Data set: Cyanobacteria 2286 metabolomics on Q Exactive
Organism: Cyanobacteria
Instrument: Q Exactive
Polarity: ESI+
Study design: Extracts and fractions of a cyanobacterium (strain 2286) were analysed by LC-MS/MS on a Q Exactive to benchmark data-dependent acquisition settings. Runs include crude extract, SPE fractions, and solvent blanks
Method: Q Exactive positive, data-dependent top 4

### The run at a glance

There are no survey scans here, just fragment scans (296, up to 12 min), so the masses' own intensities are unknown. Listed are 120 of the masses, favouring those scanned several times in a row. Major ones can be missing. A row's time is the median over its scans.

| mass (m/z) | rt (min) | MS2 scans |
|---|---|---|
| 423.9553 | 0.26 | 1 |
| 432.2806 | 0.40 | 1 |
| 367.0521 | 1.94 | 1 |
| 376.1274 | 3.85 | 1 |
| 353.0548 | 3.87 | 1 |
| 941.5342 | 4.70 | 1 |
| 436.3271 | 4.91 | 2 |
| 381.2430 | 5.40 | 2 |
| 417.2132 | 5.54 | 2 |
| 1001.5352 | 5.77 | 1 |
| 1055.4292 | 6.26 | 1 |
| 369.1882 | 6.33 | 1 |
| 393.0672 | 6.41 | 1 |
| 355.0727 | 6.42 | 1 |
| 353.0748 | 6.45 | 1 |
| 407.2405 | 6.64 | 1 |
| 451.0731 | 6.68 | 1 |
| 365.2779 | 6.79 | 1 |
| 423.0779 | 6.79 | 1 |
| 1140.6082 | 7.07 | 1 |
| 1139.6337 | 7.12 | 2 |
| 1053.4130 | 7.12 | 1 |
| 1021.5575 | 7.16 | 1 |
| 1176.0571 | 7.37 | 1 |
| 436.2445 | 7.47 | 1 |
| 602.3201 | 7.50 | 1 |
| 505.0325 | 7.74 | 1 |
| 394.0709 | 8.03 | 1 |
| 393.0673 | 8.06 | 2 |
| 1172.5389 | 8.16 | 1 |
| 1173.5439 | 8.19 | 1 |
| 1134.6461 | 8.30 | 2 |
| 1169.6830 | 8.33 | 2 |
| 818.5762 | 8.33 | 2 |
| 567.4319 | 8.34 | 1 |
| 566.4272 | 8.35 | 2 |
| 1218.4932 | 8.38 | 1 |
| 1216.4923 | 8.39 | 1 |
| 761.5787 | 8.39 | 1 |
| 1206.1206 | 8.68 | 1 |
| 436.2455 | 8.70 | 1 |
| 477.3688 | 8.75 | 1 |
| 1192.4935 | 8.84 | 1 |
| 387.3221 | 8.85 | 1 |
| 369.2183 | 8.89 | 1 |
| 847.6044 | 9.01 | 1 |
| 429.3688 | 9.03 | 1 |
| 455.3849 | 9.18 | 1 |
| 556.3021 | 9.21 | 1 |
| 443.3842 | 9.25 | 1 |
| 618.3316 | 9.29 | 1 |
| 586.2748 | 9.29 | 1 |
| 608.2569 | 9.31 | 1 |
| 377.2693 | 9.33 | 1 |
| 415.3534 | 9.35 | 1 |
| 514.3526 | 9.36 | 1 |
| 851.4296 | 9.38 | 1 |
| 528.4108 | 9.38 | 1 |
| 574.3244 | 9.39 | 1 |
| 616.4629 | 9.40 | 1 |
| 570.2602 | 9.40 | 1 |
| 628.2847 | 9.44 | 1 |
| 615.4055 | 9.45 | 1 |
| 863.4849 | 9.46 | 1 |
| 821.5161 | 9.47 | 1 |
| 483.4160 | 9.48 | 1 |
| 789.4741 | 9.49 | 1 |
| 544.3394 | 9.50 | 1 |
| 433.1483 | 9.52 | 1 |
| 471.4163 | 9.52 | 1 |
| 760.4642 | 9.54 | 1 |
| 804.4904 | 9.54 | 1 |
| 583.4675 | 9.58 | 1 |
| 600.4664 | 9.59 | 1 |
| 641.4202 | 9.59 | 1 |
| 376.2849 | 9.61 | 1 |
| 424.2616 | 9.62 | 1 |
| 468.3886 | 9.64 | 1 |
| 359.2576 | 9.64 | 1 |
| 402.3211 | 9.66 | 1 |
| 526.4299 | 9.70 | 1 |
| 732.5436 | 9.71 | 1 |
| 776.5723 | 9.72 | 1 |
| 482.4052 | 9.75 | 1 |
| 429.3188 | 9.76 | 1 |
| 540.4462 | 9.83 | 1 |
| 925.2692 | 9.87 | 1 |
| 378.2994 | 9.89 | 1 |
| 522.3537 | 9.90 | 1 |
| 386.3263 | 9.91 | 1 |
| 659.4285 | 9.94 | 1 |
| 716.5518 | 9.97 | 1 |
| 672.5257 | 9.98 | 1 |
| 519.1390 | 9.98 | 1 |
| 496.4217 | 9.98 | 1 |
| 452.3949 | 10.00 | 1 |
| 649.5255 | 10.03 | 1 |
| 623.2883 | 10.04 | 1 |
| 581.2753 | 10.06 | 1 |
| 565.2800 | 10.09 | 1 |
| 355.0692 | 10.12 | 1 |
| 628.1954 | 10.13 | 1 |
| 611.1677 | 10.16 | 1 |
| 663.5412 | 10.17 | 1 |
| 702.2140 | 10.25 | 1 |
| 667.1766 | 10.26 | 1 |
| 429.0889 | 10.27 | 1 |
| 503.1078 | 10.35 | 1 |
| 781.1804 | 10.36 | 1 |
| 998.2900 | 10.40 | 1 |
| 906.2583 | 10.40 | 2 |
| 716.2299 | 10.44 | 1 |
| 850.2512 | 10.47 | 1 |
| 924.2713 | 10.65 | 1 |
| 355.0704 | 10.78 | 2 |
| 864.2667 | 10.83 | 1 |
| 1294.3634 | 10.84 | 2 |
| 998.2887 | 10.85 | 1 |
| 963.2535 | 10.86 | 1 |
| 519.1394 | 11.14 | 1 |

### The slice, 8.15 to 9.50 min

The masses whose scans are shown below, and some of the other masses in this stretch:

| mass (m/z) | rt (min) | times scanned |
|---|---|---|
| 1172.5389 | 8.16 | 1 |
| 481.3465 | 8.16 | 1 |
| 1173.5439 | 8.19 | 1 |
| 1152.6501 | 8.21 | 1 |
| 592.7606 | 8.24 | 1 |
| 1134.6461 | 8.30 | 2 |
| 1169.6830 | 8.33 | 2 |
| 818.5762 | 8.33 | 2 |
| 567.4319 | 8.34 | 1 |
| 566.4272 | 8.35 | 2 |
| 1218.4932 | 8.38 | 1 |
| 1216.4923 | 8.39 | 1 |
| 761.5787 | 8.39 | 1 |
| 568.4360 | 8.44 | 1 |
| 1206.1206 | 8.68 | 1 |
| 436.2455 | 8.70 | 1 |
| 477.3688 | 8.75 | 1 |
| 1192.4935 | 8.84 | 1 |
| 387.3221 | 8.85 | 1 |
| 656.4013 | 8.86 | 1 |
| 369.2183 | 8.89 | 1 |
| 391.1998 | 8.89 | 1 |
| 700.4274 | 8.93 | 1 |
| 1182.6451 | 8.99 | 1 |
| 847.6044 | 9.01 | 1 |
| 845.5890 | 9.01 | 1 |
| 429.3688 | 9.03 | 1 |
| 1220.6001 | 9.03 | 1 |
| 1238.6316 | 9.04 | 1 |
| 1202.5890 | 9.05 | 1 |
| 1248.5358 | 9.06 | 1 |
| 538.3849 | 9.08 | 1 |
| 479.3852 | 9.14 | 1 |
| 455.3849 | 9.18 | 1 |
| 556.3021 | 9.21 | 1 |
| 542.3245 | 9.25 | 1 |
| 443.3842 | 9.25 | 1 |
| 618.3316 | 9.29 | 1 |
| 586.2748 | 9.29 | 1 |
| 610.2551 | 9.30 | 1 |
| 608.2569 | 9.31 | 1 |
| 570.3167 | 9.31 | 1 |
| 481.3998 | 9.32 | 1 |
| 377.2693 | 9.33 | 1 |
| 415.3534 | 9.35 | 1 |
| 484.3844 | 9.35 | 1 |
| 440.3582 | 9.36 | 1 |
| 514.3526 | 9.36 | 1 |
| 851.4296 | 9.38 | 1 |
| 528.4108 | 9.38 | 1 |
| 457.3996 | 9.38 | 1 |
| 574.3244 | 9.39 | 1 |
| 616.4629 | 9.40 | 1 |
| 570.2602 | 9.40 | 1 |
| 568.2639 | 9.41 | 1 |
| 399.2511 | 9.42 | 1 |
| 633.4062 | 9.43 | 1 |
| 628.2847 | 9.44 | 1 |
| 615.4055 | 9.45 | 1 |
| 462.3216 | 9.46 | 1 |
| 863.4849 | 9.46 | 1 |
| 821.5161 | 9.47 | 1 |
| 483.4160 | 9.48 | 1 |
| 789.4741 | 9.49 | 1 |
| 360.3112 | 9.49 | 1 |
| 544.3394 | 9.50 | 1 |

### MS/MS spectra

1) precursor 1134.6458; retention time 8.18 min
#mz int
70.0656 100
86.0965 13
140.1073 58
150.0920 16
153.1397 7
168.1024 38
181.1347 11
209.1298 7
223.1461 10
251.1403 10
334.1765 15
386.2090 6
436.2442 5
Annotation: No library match. Formula: undetermined. Small ions: 153.1397 C9H17N2+, 150.0920 C9H12NO+, 86.0965 C5H12N+, 70.0656 C4H8N+.

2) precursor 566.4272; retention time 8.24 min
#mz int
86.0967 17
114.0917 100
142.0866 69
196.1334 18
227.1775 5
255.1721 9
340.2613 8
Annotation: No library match. Formula: undetermined. Small ions: 86.0967 C5H12N+.

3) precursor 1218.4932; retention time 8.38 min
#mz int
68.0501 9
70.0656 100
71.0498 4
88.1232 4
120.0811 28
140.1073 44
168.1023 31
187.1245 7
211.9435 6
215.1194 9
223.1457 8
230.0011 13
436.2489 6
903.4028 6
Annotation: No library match. Formula: undetermined. Small ions: 120.0811 C8H10N+, 70.0656 C4H8N+, 68.0501 C4H6N+.

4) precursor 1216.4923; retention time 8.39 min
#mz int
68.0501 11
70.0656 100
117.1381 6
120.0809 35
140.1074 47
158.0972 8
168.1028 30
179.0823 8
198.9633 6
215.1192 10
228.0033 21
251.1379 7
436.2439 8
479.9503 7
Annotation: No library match. Formula: undetermined. Small ions: 158.0972 C11H12N+, 120.0809 C8H10N+, 117.1381 C6H17N2+, 70.0656 C4H8N+, 68.0501 C4H6N+.

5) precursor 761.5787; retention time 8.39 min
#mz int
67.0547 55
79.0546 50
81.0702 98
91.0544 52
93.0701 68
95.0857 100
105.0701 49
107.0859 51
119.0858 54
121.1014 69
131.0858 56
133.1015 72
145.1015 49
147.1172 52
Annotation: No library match. Formula: undetermined. Small ions: 147.1172 C11H15+, 145.1015 C11H13+, 133.1015 C10H13+, 131.0858 C10H11+, 121.1014 C9H13+, 119.0858 C9H11+, 107.0859 C8H11+, 105.0701 C8H9+, 95.0857 C7H11+, 93.0701 C7H9+, 91.0544 C7H7+, 81.0702 C6H9+, 79.0546 C6H7+, 67.0547 C5H7+.

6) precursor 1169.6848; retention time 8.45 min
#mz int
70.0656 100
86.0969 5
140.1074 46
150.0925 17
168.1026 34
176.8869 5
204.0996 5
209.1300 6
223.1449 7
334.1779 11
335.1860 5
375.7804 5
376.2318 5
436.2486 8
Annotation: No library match. Formula: undetermined. Small ions: 150.0925 C9H12NO+, 140.1074 C8H14NO+, 70.0656 C4H8N+.

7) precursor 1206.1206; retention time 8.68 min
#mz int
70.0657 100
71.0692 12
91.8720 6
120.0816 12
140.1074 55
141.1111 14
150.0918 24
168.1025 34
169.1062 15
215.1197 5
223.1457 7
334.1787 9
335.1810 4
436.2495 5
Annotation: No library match. Formula: undetermined. Small ions: 150.0918 C9H12NO+, 140.1074 C8H14NO+, 120.0816 C8H10N+, 70.0657 C4H8N+.

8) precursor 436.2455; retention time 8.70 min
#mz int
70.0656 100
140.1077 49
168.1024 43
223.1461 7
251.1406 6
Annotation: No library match. Tentative formulas, best first: C20H39NO7P+, score 0.47. Small ions: 140.1077 C8H14NO+, 70.0656 C4H8N+.

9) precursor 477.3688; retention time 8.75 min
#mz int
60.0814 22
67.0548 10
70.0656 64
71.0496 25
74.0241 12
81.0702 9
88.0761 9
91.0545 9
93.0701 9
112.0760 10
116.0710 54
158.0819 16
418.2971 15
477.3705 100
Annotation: Ion formula C28H49N2O4+; adduct and structure open. Confidence 0.99. Class: Carboxylic acids and derivatives.
Fragment ions:
m/z 60.0814 C3H10N+
m/z 67.0548 C5H7+
m/z 70.0656 C4H8N+
m/z 71.0496 C4H7O+
m/z 74.0241 C2H4NO2+
m/z 81.0702 C6H9+
m/z 88.0761 C4H10NO+
m/z 91.0545 C7H7+
m/z 93.0701 C7H9+
m/z 112.0760 C6H10NO+
m/z 116.0710 C5H10NO2+
m/z 158.0819 C7H12NO3+
m/z 418.2971 C25H40NO4+ (loss of C3H9N)
m/z 477.3705 C28H49N2O4+ precursor

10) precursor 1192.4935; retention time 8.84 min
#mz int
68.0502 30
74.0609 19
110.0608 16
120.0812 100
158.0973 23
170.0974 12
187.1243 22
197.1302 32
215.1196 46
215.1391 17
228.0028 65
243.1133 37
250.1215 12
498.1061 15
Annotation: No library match. Formula: undetermined. Small ions: 170.0974 C12H12N+, 158.0973 C11H12N+, 120.0812 C8H10N+, 110.0608 C6H8NO+, 74.0609 C3H8NO+, 68.0502 C4H6N+.

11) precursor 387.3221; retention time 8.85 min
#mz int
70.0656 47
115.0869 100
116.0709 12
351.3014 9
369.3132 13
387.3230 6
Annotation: [M+H]+ of C21H42N2O4. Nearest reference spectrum 3-hydroxyhexadecanoyl ornithine, C(CCN)C(NC(=O)CC(O)CCCCCCCCCCCCC)C(=O)O; the fit is partial, so an isomer is as likely. Chain isomers are possible.
Fragment ions:
m/z 70.0656 C4H8N+
m/z 115.0869 C5H11N2O+
m/z 116.0709 C5H10NO2+
m/z 351.3014 C21H39N2O2+ (loss of 2 H2O)
m/z 369.3132 C21H41N2O3+ (loss of H2O)
m/z 387.3230 C21H43N2O4+ precursor

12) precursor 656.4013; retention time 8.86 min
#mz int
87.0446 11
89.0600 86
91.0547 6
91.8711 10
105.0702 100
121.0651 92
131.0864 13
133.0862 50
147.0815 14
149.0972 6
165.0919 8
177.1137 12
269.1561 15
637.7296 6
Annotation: Likely formula C34H54O11 ([M+NH4]+, ion C34H58NO11+). Confidence 0.96.
Fragment ions:
m/z 87.0446 C4H7O2+
m/z 89.0600 C4H9O2+
m/z 91.0547 C7H7+
m/z 105.0702 C8H9+
m/z 121.0651 C8H9O+
m/z 131.0864 C10H11+
m/z 133.0862 C6H13O3+
m/z 147.0815 C10H11O+
m/z 149.0972 C10H13O+
m/z 165.0919 C10H13O2+
Chance of each structure for C34H54O11 [M+NH4]+:
CC(c1ccccc1)c1ccc(OCCOCCOCCOCCOCCOCCOCCOCCOCCOCCO)cc1 (in silico), p=0.08
CC(c1ccccc1)c1ccccc1OCCOCCOCCOCCOCCOCCOCCOCCOCCOCCO (in silico), p=0.03
something else, p=0.89

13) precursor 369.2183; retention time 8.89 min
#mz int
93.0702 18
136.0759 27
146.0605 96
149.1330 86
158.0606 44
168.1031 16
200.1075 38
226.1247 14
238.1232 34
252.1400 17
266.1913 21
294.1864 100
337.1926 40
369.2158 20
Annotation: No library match. Tentative formulas, best first: C22H29N2O3+, score 0.32. Losses from the precursor: CH4O to 337.1926, C2H5NO2 to 294.1864. Small ions: 168.1031 C9H14NO2+, 149.1330 C11H17+, 93.0702 C7H9+.

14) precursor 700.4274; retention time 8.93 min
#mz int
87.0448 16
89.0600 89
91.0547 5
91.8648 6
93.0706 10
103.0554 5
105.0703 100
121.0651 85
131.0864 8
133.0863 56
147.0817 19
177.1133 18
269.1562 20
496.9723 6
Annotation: Likely formula C36H58O12 ([M+NH4]+, ion C36H62NO12+). Confidence 0.95.
Fragment ions:
m/z 87.0448 C4H7O2+
m/z 89.0600 C4H9O2+
m/z 91.0547 C7H7+
m/z 93.0706 C7H9+
m/z 103.0554 C8H7+
m/z 105.0703 C8H9+
m/z 121.0651 C8H9O+
m/z 131.0864 C10H11+
m/z 133.0863 C6H13O3+
m/z 147.0817 C10H11O+
m/z 177.1133 C8H17O4+

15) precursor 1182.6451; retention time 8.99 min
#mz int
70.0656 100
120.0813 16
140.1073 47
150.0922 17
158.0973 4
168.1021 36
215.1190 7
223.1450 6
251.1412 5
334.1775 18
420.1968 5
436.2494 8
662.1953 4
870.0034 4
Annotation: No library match. Formula: undetermined. Small ions: 150.0922 C9H12NO+, 120.0813 C8H10N+, 70.0656 C4H8N+.

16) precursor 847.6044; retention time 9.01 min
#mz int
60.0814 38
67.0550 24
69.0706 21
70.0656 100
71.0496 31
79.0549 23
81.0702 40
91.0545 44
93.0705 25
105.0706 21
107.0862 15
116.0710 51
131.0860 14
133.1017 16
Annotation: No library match. Formula: undetermined. Small ions: 133.1017 C10H13+, 131.0860 C10H11+, 116.0710 C5H10NO2+, 107.0862 C8H11+, 105.0706 C8H9+, 93.0705 C7H9+, 91.0545 C7H7+, 81.0702 C6H9+, 79.0549 C6H7+, 71.0496 C4H7O+, 70.0656 C4H8N+, 69.0706 C5H9+, 67.0550 C5H7+, 60.0814 C3H10N+.

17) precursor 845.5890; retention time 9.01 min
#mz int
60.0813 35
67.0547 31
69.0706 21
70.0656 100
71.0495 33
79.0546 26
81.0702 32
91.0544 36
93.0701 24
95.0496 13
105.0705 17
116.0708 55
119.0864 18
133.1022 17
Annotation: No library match. Formula: undetermined. Small ions: 133.1022 C10H13+, 119.0864 C9H11+, 116.0708 C5H10NO2+, 105.0705 C8H9+, 95.0496 C6H7O+, 93.0701 C7H9+, 91.0544 C7H7+, 81.0702 C6H9+, 79.0546 C6H7+, 71.0495 C4H7O+, 70.0656 C4H8N+, 69.0706 C5H9+, 67.0547 C5H7+, 60.0813 C3H10N+.

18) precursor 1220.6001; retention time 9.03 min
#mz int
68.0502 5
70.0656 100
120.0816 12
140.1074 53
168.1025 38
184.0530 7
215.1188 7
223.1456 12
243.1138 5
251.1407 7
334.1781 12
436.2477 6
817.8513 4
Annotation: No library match. Formula: undetermined. Small ions: 120.0816 C8H10N+, 70.0656 C4H8N+.

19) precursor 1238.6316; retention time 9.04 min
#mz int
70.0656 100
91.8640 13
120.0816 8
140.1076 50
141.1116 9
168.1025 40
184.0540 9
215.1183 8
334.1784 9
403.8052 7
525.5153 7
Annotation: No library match. Formula: undetermined. Small ions: 140.1076 C8H14NO+, 120.0816 C8H10N+, 70.0656 C4H8N+.

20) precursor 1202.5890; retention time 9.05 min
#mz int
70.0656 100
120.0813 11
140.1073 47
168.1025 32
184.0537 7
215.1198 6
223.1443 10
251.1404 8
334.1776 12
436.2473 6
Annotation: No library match. Formula: undetermined. Small ions: 120.0813 C8H10N+, 70.0656 C4H8N+.

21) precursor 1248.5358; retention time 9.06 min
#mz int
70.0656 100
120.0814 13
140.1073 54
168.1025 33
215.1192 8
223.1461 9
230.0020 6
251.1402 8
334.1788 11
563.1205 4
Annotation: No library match. Formula: undetermined. Small ions: 120.0814 C8H10N+, 70.0656 C4H8N+.

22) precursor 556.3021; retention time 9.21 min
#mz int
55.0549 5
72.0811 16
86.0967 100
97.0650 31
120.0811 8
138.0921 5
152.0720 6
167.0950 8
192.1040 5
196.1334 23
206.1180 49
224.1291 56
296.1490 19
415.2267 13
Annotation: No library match. Tentative formulas, best first: C30H42N3O7+, score 0.17; C26H48NNaO8P+, score 0.15. Small ions: 138.0921 C8H12NO+, 120.0811 C8H10N+, 86.0967 C5H12N+, 72.0811 C4H10N+, 55.0549 C4H7+.

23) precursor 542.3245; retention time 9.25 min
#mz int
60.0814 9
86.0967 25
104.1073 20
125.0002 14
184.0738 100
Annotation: Level 3: LPC 20:5 | C28H48NO7P | [M+H]+.
Fragment ions:
m/z 60.0814 C3H10N+
m/z 86.0967 C5H12N+
m/z 104.1073 C5H14NO+
m/z 125.0002 C2H6O4P+
m/z 184.0738 C5H15NO4P+

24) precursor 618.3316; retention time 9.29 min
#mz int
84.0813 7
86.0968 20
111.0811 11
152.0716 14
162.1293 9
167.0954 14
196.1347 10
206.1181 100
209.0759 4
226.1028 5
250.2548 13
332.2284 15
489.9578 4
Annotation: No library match. Formula: undetermined. Small ions: 152.0716 C8H10NO2+, 111.0811 C7H11O+, 86.0968 C5H12N+, 84.0813 C5H10N+.

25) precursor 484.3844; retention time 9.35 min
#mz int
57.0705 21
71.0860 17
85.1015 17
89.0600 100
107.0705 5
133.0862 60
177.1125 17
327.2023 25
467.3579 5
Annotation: Tentatively CCCCCCCCCCOCCOCCOCCOCCOCCOCCOCCO or a related isomer (C24H50O8, [M+NH4]+). Confidence 0.67.
Fragment ions:
m/z 57.0705 C4H9+
m/z 71.0860 C5H11+
m/z 85.1015 C6H13+
m/z 89.0600 C4H9O2+
m/z 107.0705 C4H11O3+
m/z 133.0862 C6H13O3+
m/z 177.1125 C8H17O4+
m/z 327.2023 C14H31O8+ (loss of C10H23N)
m/z 467.3579 C24H51O8+ (loss of NH3)

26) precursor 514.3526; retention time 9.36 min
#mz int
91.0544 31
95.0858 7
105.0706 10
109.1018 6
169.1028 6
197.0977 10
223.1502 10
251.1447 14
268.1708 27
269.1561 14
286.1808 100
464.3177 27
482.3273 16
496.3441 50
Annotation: Likely formula C31H47NO5 ([M+H]+, ion C31H48NO5+). Confidence 0.70.
Fragment ions:
m/z 91.0544 C7H7+
m/z 95.0858 C7H11+
m/z 105.0706 C8H9+
m/z 109.1018 C8H13+
m/z 197.0977 C14H13O+
m/z 251.1447 C18H19O+
m/z 268.1708 C18H22NO+
m/z 286.1808 C18H24NO2+
m/z 464.3177 C30H42NO3+
m/z 482.3273 C30H44NO4+ (loss of CH4O)
m/z 496.3441 C31H46NO4+ (loss of H2O)

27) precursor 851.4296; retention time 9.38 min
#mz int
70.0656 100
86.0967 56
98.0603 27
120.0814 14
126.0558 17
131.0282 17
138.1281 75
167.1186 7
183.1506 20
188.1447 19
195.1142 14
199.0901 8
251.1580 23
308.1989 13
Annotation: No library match. Formula: undetermined. Small ions: 167.1186 C9H15N2O+, 138.1281 C9H16N+, 126.0558 C6H8NO2+, 120.0814 C8H10N+, 86.0967 C5H12N+, 70.0656 C4H8N+.

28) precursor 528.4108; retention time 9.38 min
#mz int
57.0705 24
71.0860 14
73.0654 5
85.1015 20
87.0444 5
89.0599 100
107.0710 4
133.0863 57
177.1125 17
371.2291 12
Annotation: Likely CCCCCCCCCCOCCOCCOCCOCCOCCOCCOCCOCCO or a close isomer (C26H54O9, [M+NH4]+). Confidence 0.70.
Fragment ions:
m/z 57.0705 C4H9+
m/z 71.0860 C5H11+
m/z 73.0654 C4H9O+
m/z 85.1015 C6H13+
m/z 87.0444 C4H7O2+
m/z 89.0599 C4H9O2+
m/z 107.0710 C4H11O3+
m/z 133.0863 C6H13O3+
m/z 177.1125 C8H17O4+
m/z 371.2291 C16H35O9+ (loss of C10H23N)

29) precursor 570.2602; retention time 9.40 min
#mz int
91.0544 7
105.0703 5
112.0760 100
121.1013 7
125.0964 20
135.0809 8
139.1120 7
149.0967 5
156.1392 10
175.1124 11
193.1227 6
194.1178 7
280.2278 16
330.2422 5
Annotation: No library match. Tentative formulas, best first: C20H44NO17+, score 0.13. Small ions: 156.1392 C9H18NO+, 135.0809 C9H11O+, 121.1013 C9H13+, 105.0703 C8H9+, 91.0544 C7H7+.

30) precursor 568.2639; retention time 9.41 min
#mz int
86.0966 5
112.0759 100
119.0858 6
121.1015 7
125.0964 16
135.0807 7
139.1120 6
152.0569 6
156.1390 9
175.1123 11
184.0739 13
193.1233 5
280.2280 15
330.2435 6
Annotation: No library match. Formula: undetermined. Small ions: 156.1390 C9H18NO+, 121.1015 C9H13+, 119.0858 C9H11+, 86.0966 C5H12N+.

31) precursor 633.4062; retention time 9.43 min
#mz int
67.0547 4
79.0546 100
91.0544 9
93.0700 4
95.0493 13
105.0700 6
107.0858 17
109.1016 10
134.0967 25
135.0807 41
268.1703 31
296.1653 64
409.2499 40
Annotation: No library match. Formula: undetermined. Small ions: 134.0967 C9H12N+, 109.1016 C8H13+, 107.0858 C8H11+, 105.0700 C8H9+, 91.0544 C7H7+, 79.0546 C6H7+.

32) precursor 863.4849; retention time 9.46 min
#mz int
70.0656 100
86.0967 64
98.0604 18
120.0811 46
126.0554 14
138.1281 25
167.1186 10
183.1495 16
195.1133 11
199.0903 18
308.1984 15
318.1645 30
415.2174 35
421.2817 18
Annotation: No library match. Formula: undetermined. Small ions: 167.1186 C9H15N2O+, 138.1281 C9H16N+, 126.0554 C6H8NO2+, 120.0811 C8H10N+, 98.0604 C5H8NO+, 86.0967 C5H12N+, 70.0656 C4H8N+.

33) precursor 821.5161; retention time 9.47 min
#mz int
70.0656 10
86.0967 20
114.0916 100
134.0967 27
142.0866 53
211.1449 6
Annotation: Ion formula probably C44H73N2O12+. This ion alone may not settle the call. Confidence 0.70.
Fragment ions:
m/z 70.0656 C4H8N+
m/z 86.0967 C5H12N+
m/z 114.0916 C6H12NO+
m/z 134.0967 C9H12N+
m/z 142.0866 C7H12NO2+
m/z 211.1449 C11H19N2O2+

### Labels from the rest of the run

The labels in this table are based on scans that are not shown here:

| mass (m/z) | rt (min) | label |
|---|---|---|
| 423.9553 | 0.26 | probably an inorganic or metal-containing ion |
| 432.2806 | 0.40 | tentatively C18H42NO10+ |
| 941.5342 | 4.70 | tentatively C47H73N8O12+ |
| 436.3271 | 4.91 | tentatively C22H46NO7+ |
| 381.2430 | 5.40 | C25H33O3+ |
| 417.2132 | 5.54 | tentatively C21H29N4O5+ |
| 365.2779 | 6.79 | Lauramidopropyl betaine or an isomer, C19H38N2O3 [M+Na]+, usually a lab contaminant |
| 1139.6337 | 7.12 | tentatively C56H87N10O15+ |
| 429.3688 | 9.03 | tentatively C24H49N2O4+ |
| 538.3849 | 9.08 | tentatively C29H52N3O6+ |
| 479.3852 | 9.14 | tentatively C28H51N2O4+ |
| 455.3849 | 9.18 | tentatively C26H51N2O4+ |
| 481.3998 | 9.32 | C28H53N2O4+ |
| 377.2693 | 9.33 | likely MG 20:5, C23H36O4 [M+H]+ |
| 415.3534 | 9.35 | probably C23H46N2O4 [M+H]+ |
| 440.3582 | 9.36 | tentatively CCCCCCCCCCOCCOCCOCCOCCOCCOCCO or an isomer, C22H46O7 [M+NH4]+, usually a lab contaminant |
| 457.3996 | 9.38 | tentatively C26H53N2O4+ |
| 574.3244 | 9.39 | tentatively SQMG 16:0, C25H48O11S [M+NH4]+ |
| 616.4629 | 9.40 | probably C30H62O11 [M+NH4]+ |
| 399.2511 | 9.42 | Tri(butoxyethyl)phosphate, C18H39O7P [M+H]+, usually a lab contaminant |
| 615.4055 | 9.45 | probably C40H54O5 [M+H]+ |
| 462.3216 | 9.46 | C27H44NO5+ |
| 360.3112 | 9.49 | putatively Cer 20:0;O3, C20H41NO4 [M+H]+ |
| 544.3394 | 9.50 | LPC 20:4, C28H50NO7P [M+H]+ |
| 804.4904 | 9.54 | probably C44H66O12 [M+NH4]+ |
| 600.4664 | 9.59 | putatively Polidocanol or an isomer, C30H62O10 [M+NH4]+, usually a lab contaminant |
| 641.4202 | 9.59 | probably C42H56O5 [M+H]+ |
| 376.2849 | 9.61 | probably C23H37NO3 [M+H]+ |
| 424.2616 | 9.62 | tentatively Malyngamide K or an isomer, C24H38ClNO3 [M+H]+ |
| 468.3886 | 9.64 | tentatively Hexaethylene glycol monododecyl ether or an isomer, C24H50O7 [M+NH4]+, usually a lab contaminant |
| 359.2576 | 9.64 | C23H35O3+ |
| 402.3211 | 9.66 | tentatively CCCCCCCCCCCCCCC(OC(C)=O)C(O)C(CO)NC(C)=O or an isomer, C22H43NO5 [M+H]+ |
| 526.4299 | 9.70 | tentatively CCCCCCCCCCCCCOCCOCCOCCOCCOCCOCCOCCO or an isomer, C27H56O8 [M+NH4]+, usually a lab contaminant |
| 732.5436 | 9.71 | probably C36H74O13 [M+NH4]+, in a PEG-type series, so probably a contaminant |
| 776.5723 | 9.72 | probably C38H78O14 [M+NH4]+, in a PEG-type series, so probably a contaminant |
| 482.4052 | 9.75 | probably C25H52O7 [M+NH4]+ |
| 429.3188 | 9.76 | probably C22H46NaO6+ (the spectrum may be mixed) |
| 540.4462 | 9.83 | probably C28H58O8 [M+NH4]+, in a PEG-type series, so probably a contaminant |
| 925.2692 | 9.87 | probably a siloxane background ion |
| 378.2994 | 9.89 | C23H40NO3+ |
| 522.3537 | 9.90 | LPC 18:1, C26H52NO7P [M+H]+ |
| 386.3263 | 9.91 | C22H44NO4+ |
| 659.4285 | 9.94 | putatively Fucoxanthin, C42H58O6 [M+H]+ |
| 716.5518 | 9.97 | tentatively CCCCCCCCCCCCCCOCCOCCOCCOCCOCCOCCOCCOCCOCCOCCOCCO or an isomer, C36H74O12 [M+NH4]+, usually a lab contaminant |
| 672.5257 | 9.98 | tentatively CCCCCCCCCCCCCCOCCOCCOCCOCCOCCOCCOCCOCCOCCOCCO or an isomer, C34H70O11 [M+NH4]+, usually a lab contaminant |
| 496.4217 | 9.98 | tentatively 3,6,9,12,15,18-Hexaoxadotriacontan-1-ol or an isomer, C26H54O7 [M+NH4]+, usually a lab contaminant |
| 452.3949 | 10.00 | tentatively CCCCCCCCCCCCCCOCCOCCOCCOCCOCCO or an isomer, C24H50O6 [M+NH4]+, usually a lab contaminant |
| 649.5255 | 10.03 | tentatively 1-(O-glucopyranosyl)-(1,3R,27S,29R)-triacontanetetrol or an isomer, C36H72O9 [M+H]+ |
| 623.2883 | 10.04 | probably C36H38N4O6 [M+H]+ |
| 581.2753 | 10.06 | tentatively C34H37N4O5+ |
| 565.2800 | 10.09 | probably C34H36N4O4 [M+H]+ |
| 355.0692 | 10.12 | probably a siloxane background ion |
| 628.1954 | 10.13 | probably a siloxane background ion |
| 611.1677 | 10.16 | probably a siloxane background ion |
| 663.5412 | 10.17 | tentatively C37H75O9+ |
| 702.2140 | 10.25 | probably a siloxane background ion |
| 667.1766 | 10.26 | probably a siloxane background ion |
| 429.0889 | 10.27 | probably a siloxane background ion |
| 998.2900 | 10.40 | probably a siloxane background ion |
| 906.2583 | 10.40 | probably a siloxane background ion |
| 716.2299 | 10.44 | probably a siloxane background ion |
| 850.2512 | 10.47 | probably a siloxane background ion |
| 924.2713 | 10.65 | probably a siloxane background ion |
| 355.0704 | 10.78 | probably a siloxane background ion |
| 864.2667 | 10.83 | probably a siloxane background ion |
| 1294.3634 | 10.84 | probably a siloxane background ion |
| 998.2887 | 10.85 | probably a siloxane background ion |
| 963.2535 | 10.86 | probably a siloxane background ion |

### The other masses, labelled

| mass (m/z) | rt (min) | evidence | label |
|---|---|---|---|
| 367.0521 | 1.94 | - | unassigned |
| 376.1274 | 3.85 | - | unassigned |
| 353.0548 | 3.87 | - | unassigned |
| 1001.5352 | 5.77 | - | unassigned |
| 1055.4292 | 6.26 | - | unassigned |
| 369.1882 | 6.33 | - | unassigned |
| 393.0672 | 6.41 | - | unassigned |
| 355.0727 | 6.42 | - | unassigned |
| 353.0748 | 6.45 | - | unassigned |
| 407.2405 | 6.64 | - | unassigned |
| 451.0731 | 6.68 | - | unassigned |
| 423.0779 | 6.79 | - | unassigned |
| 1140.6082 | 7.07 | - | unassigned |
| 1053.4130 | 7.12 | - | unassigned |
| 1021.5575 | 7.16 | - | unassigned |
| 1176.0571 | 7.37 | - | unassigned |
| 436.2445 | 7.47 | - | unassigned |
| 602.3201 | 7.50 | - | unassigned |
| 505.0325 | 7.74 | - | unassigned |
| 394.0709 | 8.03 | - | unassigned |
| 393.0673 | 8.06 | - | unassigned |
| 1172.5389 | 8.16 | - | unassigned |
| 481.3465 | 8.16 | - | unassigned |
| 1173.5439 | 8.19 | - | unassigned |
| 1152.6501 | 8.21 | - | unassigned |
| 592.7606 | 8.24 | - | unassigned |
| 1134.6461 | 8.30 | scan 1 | unassigned |
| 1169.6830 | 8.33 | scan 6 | unassigned |
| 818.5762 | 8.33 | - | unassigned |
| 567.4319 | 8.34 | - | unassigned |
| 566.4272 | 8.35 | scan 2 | unassigned |
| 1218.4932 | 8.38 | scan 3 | unassigned |
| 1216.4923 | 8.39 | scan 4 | unassigned |
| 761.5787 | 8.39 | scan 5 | unassigned |
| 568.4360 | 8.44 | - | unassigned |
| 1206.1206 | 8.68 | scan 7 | unassigned |
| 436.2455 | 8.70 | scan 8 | unassigned |
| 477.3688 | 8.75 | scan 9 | C28H49N2O4+ |
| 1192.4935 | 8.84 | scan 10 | unassigned |
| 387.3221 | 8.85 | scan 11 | tentatively 3-hydroxyhexadecanoyl ornithine or an isomer, C21H42N2O4 [M+H]+ |
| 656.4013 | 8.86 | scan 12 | probably C34H54O11 [M+NH4]+ |
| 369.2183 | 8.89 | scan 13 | unassigned |
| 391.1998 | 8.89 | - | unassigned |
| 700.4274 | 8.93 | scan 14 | probably C36H58O12 [M+NH4]+ |
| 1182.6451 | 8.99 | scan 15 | unassigned |
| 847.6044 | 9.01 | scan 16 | unassigned |
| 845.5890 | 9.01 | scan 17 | unassigned |
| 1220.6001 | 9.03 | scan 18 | unassigned |
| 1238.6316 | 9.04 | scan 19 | unassigned |
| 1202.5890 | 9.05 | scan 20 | unassigned |
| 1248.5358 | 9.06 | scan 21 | unassigned |
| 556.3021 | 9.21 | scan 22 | unassigned |
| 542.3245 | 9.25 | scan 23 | LPC 20:5, C28H48NO7P [M+H]+ |
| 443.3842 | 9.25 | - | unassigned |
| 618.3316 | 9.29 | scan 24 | unassigned |
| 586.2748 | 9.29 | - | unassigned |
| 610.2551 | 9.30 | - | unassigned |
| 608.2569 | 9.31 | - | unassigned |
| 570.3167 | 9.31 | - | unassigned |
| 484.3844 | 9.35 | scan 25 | tentatively CCCCCCCCCCOCCOCCOCCOCCOCCOCCOCCO or an isomer, C24H50O8 [M+NH4]+, usually a lab contaminant |
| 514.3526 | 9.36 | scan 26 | probably C31H47NO5 [M+H]+ |
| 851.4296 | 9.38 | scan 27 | unassigned |
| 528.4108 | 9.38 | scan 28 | likely CCCCCCCCCCOCCOCCOCCOCCOCCOCCOCCOCCO or an isomer, C26H54O9 [M+NH4]+, usually a lab contaminant |
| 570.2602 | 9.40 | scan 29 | unassigned |
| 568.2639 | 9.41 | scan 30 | unassigned |
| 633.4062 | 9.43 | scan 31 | unassigned |
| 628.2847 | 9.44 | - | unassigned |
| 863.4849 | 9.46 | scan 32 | unassigned |
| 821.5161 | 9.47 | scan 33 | tentatively C44H73N2O12+ |
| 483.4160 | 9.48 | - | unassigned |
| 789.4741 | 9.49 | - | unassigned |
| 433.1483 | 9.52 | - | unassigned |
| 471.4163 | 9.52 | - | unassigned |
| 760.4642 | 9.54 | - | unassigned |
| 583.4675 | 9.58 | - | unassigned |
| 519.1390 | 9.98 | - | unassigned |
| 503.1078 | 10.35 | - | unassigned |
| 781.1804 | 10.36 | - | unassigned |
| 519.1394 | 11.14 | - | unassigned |